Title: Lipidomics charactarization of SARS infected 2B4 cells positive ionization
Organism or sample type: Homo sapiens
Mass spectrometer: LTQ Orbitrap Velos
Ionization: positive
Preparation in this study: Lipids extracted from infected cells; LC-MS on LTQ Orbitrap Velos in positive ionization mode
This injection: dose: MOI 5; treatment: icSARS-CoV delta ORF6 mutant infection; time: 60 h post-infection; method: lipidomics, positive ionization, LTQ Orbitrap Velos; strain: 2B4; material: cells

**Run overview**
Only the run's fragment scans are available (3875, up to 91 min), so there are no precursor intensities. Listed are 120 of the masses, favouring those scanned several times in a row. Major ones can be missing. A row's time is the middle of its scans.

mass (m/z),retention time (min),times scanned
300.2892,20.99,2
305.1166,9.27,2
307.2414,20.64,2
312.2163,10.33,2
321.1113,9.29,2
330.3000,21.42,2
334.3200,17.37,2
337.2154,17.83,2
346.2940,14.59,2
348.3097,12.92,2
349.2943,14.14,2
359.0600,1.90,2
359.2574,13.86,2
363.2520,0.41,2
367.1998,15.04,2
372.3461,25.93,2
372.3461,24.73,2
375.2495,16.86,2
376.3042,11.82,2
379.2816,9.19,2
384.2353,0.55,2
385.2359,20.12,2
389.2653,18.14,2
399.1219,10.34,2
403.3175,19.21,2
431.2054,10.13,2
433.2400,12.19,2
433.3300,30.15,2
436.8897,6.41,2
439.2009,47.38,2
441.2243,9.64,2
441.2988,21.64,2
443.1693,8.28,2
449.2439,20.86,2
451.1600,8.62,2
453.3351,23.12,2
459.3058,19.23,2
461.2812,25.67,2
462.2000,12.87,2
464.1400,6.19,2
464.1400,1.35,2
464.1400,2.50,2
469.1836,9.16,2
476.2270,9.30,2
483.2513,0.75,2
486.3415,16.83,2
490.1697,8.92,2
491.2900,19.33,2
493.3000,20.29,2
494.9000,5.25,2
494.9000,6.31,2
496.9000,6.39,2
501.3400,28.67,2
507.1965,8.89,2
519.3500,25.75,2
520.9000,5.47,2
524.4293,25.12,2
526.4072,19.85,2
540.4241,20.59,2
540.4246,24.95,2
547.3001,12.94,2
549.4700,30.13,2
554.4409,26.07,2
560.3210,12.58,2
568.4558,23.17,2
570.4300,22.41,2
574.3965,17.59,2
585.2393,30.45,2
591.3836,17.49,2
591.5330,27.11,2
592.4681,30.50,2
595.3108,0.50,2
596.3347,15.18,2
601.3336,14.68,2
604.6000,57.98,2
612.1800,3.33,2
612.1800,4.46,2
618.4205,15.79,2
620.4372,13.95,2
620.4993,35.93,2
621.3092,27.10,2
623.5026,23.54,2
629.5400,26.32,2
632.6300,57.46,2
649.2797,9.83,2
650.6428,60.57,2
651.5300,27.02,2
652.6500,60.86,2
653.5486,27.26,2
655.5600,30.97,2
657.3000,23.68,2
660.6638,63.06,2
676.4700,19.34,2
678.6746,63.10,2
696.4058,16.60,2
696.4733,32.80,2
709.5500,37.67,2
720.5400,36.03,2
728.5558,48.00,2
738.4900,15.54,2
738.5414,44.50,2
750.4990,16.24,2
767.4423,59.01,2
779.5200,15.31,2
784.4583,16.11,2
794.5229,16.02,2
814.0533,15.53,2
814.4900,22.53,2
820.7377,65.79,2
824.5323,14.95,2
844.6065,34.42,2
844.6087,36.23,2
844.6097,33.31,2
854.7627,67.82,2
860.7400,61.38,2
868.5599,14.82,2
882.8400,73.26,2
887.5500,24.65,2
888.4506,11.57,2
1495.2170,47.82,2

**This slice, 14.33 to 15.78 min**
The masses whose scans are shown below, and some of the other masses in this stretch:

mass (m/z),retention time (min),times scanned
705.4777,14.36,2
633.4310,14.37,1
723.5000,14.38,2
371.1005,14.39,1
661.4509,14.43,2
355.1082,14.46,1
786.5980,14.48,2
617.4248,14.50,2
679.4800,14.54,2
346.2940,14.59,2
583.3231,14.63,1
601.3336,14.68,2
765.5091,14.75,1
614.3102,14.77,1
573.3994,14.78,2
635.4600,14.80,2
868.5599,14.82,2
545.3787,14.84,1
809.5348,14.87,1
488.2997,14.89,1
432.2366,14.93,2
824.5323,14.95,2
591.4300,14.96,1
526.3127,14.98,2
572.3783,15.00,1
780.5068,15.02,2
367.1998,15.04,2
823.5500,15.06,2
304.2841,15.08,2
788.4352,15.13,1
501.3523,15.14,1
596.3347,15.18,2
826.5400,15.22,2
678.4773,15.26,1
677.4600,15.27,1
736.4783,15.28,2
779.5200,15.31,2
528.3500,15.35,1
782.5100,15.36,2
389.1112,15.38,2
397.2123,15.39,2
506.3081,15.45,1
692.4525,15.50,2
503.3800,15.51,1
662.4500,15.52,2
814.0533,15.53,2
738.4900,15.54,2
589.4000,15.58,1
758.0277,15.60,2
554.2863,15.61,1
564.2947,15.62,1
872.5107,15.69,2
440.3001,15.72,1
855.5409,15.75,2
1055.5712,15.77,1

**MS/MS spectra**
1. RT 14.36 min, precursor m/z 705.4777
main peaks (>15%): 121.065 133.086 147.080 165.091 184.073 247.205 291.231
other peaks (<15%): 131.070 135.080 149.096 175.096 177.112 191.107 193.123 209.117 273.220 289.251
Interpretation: Fragments with one fitting formula: 149.096 C10H13O+, 131.070 C6H11O3+.

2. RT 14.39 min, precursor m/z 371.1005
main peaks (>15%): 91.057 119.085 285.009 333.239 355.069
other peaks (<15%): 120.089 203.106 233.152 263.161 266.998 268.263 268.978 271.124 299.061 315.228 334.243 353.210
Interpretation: Reads as siloxane background ion. A better scan would help confirm this.

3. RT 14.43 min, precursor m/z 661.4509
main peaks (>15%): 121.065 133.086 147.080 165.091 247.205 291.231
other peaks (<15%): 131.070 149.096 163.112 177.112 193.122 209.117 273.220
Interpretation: [M+H]+ of C35H64O11; a weak lead is CCCCCCCCCc1ccc(OCCOCCOCCOCCOCCOCCOCCOCCOCCOCCO)cc1 or something close to it.
Peak formulas, by exact mass: 121.065 C8H9O+ | 131.070 C6H11O3+ | 133.086 C6H13O3+ | 147.080 C10H11O+ | 149.096 C10H13O+ | 163.112 C11H15O+ | 165.091 C10H13O2+ | 177.112 C8H17O4+ | 193.122 C12H17O2+ | 209.117 C12H17O3+ | 247.205 C17H27O+ | 273.220 C19H29O+ | 291.231 C19H31O2+
Ranked candidates for C35H64O11 [M+H]+: CCCCCCCCCc1ccc(OCCOCCOCCOCCOCCOCCOCCOCCOCCOCCO)cc1, p=0.41 | CCCCCCCCCc1ccccc1OCCOCCOCCOCCOCCOCCOCCOCCOCCOCCO, p=0.04 | something else, p=0.55

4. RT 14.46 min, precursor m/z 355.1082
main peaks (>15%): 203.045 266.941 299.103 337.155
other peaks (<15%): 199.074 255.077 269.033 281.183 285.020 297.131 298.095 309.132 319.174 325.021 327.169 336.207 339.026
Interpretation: Tentative composition C19H16FN2O4+. Much of the strong signal is not assigned to this ion.

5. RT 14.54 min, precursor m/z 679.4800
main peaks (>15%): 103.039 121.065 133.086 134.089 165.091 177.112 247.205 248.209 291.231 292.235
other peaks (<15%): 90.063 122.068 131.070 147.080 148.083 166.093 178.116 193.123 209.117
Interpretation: Fragments with one fitting formula: 131.070 C6H11O3+, 103.039 C4H7O3+.

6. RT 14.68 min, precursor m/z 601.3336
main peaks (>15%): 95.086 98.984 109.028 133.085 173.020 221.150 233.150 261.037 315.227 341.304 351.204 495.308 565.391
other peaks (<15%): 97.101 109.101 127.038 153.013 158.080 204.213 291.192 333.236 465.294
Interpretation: Likely the lipid LPI 18:0 (C27H53O12P, [M+H]+).
Peak formulas, by exact mass: 95.086 C7H11+ | 97.101 C7H13+ | 98.984 H4O4P+ | 109.028 C6H5O2+ | 109.101 C8H13+ | 127.038 C6H7O3+ | 133.085 C6H13O3+ | 173.020 C3H10O6P+ | 261.037 C6H14O9P+ | 341.304 C21H41O3+ | 495.308 C24H48O8P+

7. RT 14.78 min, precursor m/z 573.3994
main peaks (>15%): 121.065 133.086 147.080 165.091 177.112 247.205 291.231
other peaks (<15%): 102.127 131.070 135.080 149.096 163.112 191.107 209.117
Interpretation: Tentatively CCCCCCCCCc1ccc(OCCOCCOCCOCCOCCOCCOCCOCCO)cc1 (C31H56O9, [M+H]+).
Peak formulas, by exact mass: 121.065 C8H9O+ | 131.070 C6H11O3+ | 135.080 C9H11O+ | 147.080 C10H11O+ | 149.096 C10H13O+ | 163.112 C11H15O+ | 165.091 C10H13O2+ | 191.107 C12H15O2+ | 209.117 C12H17O3+ | 247.205 C17H27O+ | 291.231 C19H31O2+
Ranked candidates for C31H56O9 [M+H]+: CCCCCCCCCc1ccc(OCCOCCOCCOCCOCCOCCOCCOCCO)cc1, p=0.54 | CCCCCCC(C)(C)c1ccc(OCCOCCOCCOCCOCCOCCOCCOCCO)cc1, p=0.03 | CCC(C)CCC(CC)c1ccc(OCCOCCOCCOCCOCCOCCOCCOCCO)cc1, p=0.03 | something else, p=0.40

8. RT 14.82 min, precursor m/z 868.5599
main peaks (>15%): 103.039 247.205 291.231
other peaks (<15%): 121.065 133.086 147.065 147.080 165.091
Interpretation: [M+NH4]+ of C43H78O16, probably CCCCCCCCCc1ccc(OCCOCCOCCOCCOCCOCCOCCOCCOCCOCCOCCOCCOCCOCC(=O)O)cc1.
Peak formulas, by exact mass: 103.039 C4H7O3+ from *CCOCC(=O)O | 121.065 C8H9O+ | 133.086 C6H13O3+ | 147.065 C6H11O4+ from *CCOCCOCC(=O)O | 147.080 C10H11O+ | 165.091 C10H13O2+ | 247.205 C17H27O+ from *CCOc1ccc(CCCCCCCCC)cc1 | 291.231 C19H31O2+ from *CCOCCOc1ccc(CCCCCCCCC)cc1
Ranked candidates for C43H78O16 [M+NH4]+: CCCCCCCCCc1ccc(OCCOCCOCCOCCOCCOCCOCCOCCOCCOCCOCCOCCOCCOCC(=O)O)cc1, p=0.75 | CCC(C)CCC(CC)c1ccc(OCCOCCOCCOCCOCCOCCOCCOCCOCCOCCOCCOCCOCCOCC(=O)O)cc1, p=0.05 | something else, p=0.20

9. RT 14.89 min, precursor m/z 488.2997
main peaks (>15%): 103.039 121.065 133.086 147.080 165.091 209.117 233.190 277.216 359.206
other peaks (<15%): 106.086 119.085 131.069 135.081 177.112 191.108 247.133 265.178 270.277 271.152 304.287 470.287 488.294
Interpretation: Fragments with one fitting formula: 135.081 C9H11O+, 119.085 C9H11+, 106.086 C4H12NO2+, 103.039 C4H7O3+.

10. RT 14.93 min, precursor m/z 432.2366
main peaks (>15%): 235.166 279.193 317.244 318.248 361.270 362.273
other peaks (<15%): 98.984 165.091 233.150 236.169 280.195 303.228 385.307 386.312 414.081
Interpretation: Tentative composition C24H34NO6+. A better scan would help confirm this. Much of the strong signal is not assigned to this ion.

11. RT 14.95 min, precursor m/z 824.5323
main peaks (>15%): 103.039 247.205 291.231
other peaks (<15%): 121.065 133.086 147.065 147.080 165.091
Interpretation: Tentatively CCCCCCCCCc1ccc(OCCOCCOCCOCCOCCOCCOCCOCCOCCOCCOCCOCCOCC(=O)O)cc1 (C41H74O15, [M+NH4]+).
Peak formulas, by exact mass: 103.039 C4H7O3+ | 121.065 C8H9O+ | 133.086 C6H13O3+ | 147.065 C6H11O4+ | 147.080 C10H11O+ | 165.091 C10H13O2+ | 247.205 C17H27O+ | 291.231 C19H31O2+
Ranked candidates for C41H74O15 [M+NH4]+: CCCCCCCCCc1ccc(OCCOCCOCCOCCOCCOCCOCCOCCOCCOCCOCCOCCOCC(=O)O)cc1, p=0.67 | CCC(C)CCC(CC)c1ccc(OCCOCCOCCOCCOCCOCCOCCOCCOCCOCCOCCOCCOCC(=O)O)cc1, p=0.07 | something else, p=0.26

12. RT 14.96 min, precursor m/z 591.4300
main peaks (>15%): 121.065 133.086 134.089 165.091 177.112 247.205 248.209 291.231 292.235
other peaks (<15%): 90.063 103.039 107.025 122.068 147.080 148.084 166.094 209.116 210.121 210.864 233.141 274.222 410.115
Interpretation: Fragments with one fitting formula: 121.065 C8H9O+, 103.039 C4H7O3+.

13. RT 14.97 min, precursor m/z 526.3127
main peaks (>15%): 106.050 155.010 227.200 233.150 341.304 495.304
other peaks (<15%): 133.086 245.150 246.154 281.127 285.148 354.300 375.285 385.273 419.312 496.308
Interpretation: Likely the lipid LPS 18:0 (C24H48NO9P, [M+H]+).
Peak formulas, by exact mass: 106.050 C3H8NO3+ | 133.086 C6H13O3+ | 155.010 C3H8O5P+ | 227.200 C14H27O2+ | 285.148 C18H21O3+ | 341.304 C21H41O3+ | 354.300 C21H40NO3+ | 385.273 C18H42O6P+

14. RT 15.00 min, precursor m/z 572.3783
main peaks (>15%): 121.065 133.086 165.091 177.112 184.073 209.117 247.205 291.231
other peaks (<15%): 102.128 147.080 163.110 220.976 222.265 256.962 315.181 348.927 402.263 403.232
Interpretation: Ranked ion formulas (unconfirmed): C30H54NO9+, score 0.52. Under C30H54NO9+: assigned product ions: 403.232 C20H35O8+, 315.181 C16H27O6+, 291.231 C19H31O2+, 247.205 C17H27O+, 209.117 C12H17O3+, 177.112 C8H17O4+, 165.091 C10H13O2+, 147.080 C10H11O+, 133.086 C6H13O3+, 121.065 C8H9O+, 102.128 C6H16N+.

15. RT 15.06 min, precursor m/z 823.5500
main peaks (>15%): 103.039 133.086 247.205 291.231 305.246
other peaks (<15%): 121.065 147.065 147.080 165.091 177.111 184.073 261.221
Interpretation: Fragments with one fitting formula: 121.065 C8H9O+, 103.039 C4H7O3+.

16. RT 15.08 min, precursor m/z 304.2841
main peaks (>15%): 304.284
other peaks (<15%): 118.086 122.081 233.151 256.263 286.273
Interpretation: [M+H]+ of C17H37NO3; a weak lead is N,N-bis(2-hydroxyethyl)tridecan-1-amine oxide, CCCCCCCCCCCCC[N+]([O-])(CCO)CCO or something close to it.
Peak formulas, by exact mass: 118.086 C5H12NO2+ | 122.081 C4H12NO3+ | 256.263 C16H34NO+ (loss of CH4O2) | 286.273 C17H36NO2+ (loss of H2O) | 304.284 C17H38NO3+ precursor
Ranked candidates for C17H37NO3 [M+H]+: N,N-bis(2-hydroxyethyl)tridecan-1-amine oxide, CCCCCCCCCCCCC[N+]([O-])(CCO)CCO, p=0.39 | something else, p=0.61

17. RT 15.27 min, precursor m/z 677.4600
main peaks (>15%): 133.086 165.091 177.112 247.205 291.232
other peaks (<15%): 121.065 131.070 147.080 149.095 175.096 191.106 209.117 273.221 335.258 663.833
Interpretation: Ranked ion formulas (unconfirmed): C39H65O9+, score 0.55. The first would be C39H64O9 as [M+H]+. Under C39H65O9+: fragments: 335.258 C21H35O3+, 291.232 C19H31O2+, 273.221 C19H29O+, 247.205 C17H27O+, 209.117 C12H17O3+, 191.106 C12H15O2+, 175.096 C8H15O4+, 165.091 C10H13O2+, 149.095 C10H13O+, 147.080 C10H11O+, 131.070 C6H11O3+, 121.065 C8H9O+.

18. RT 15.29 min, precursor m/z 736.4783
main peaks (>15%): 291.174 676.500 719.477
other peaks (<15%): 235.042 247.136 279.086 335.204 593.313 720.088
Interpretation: Tentative composition C37H70NO13+. A better scan would help confirm this.
Peak formulas, by exact mass: 279.086 C14H15O6+ | 291.174 C21H23O+ | 593.313 C28H49O13+ | 719.477 C37H69NO12+•

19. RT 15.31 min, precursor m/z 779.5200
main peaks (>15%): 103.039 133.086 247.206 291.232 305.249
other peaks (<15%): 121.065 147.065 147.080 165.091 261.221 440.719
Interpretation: Fragments with one fitting formula: 121.065 C8H9O+, 103.039 C4H7O3+.

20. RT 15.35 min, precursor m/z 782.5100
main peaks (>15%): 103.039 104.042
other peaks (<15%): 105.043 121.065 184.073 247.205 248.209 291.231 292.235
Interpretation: Fragments with one fitting formula: 121.065 C8H9O+, 103.039 C4H7O3+.

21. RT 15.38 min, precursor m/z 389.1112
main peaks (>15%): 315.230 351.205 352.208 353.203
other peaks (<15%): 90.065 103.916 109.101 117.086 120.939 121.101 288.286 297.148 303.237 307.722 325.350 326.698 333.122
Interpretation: Fragments with one fitting formula: 121.101 C9H13+, 109.101 C8H13+.

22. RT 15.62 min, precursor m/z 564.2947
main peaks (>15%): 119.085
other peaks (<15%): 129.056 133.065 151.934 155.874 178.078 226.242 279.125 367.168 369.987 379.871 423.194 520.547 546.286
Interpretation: Fragments with one fitting formula: 119.085 C9H11+.

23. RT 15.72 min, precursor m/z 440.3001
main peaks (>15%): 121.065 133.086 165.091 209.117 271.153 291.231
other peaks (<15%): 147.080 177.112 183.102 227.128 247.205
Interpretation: Ranked ion formulas (unconfirmed): C24H42NO6+, score 0.70. Under C24H42NO6+: fragment formulas: 291.231 C19H31O2+, 271.153 C14H23O5+, 247.205 C17H27O+, 227.128 C12H19O4+, 209.117 C12H17O3+, 183.102 C10H15O3+, 165.091 C10H13O2+, 147.080 C10H11O+, 121.065 C8H9O+.

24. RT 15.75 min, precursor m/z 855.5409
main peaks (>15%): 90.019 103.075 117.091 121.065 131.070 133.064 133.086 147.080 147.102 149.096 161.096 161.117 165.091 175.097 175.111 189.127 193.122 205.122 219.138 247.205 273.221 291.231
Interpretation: Fragments with one fitting formula: 147.102 C7H15O3+, 121.065 C8H9O+.

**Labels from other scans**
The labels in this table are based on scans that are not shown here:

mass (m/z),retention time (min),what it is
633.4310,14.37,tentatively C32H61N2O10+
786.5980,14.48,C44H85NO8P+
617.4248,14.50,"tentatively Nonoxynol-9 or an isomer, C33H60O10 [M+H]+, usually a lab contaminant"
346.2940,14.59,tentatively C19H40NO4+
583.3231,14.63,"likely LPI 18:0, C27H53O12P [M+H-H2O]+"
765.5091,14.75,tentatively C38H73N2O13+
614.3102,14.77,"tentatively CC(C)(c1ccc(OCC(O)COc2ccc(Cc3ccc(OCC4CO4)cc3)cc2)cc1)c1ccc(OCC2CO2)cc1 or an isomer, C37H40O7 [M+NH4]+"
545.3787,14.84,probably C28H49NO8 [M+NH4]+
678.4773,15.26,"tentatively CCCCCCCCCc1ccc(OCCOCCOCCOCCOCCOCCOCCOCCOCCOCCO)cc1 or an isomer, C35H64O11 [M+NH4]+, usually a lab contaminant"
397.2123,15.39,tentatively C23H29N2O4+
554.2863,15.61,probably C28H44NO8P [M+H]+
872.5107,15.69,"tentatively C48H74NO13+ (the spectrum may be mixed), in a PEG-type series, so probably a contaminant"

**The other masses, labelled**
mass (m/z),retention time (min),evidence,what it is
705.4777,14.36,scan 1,unknown
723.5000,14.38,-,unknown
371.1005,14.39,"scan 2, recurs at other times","probably a siloxane background ion (perhaps background, or a peak's tail)"
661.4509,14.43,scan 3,"tentatively CCCCCCCCCc1ccc(OCCOCCOCCOCCOCCOCCOCCOCCOCCOCCO)cc1 or an isomer, C35H64O11 [M+H]+, usually a lab contaminant"
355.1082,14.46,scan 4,tentatively C19H16FN2O4+ (the spectrum may be mixed)
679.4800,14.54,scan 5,unknown
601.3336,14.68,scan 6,"likely LPI 18:0, C27H53O12P [M+H]+"
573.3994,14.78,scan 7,"tentatively CCCCCCCCCc1ccc(OCCOCCOCCOCCOCCOCCOCCOCCO)cc1, C31H56O9 [M+H]+, usually a lab contaminant"
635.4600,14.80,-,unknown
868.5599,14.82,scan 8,"likely CCCCCCCCCc1ccc(OCCOCCOCCOCCOCCOCCOCCOCCOCCOCCOCCOCCOCCOCC(=O)O)cc1, C43H78O16 [M+NH4]+, usually a lab contaminant"
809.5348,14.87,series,"likely an ethoxylated polymer, in a series 44.026 Da apart in neutral mass"
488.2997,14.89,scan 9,unknown
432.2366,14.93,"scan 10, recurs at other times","tentatively C24H34NO6+ (the spectrum may be mixed) (perhaps background, or a peak's tail)"
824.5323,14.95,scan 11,"tentatively CCCCCCCCCc1ccc(OCCOCCOCCOCCOCCOCCOCCOCCOCCOCCOCCOCCOCC(=O)O)cc1, C41H74O15 [M+NH4]+, usually a lab contaminant"
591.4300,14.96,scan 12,unknown
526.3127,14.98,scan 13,"likely LPS 18:0, C24H48NO9P [M+H]+"
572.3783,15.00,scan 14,unknown
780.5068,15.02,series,"likely an ethoxylated polymer, in a series 44.026 Da apart in neutral mass"
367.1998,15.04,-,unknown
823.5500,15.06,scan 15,unknown
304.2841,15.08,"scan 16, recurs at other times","tentatively N,N-bis(2-hydroxyethyl)tridecan-1-amine oxide or an isomer, C17H37NO3 [M+H]+, usually a lab contaminant (perhaps background, or a peak's tail)"
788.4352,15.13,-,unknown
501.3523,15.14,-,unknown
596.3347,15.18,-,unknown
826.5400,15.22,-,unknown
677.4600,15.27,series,"likely an ethoxylated polymer, in a series 44.026 Da apart in neutral mass"
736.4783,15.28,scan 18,"tentatively C37H70NO13+, in a PEG-type series, so probably a contaminant"
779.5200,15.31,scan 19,unknown
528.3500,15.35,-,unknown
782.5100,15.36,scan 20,unknown
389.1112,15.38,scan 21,unknown
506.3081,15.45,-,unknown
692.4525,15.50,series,"likely an ethoxylated polymer, in a series 44.026 Da apart in neutral mass"
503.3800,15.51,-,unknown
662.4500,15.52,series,"likely an ethoxylated polymer, in a series 44.026 Da apart in neutral mass"
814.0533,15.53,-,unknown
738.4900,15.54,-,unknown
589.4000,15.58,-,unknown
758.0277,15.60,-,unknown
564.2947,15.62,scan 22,unknown
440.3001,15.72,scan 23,unknown
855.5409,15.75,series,"likely an ethoxylated polymer, in a series 44.026 Da apart in neutral mass"
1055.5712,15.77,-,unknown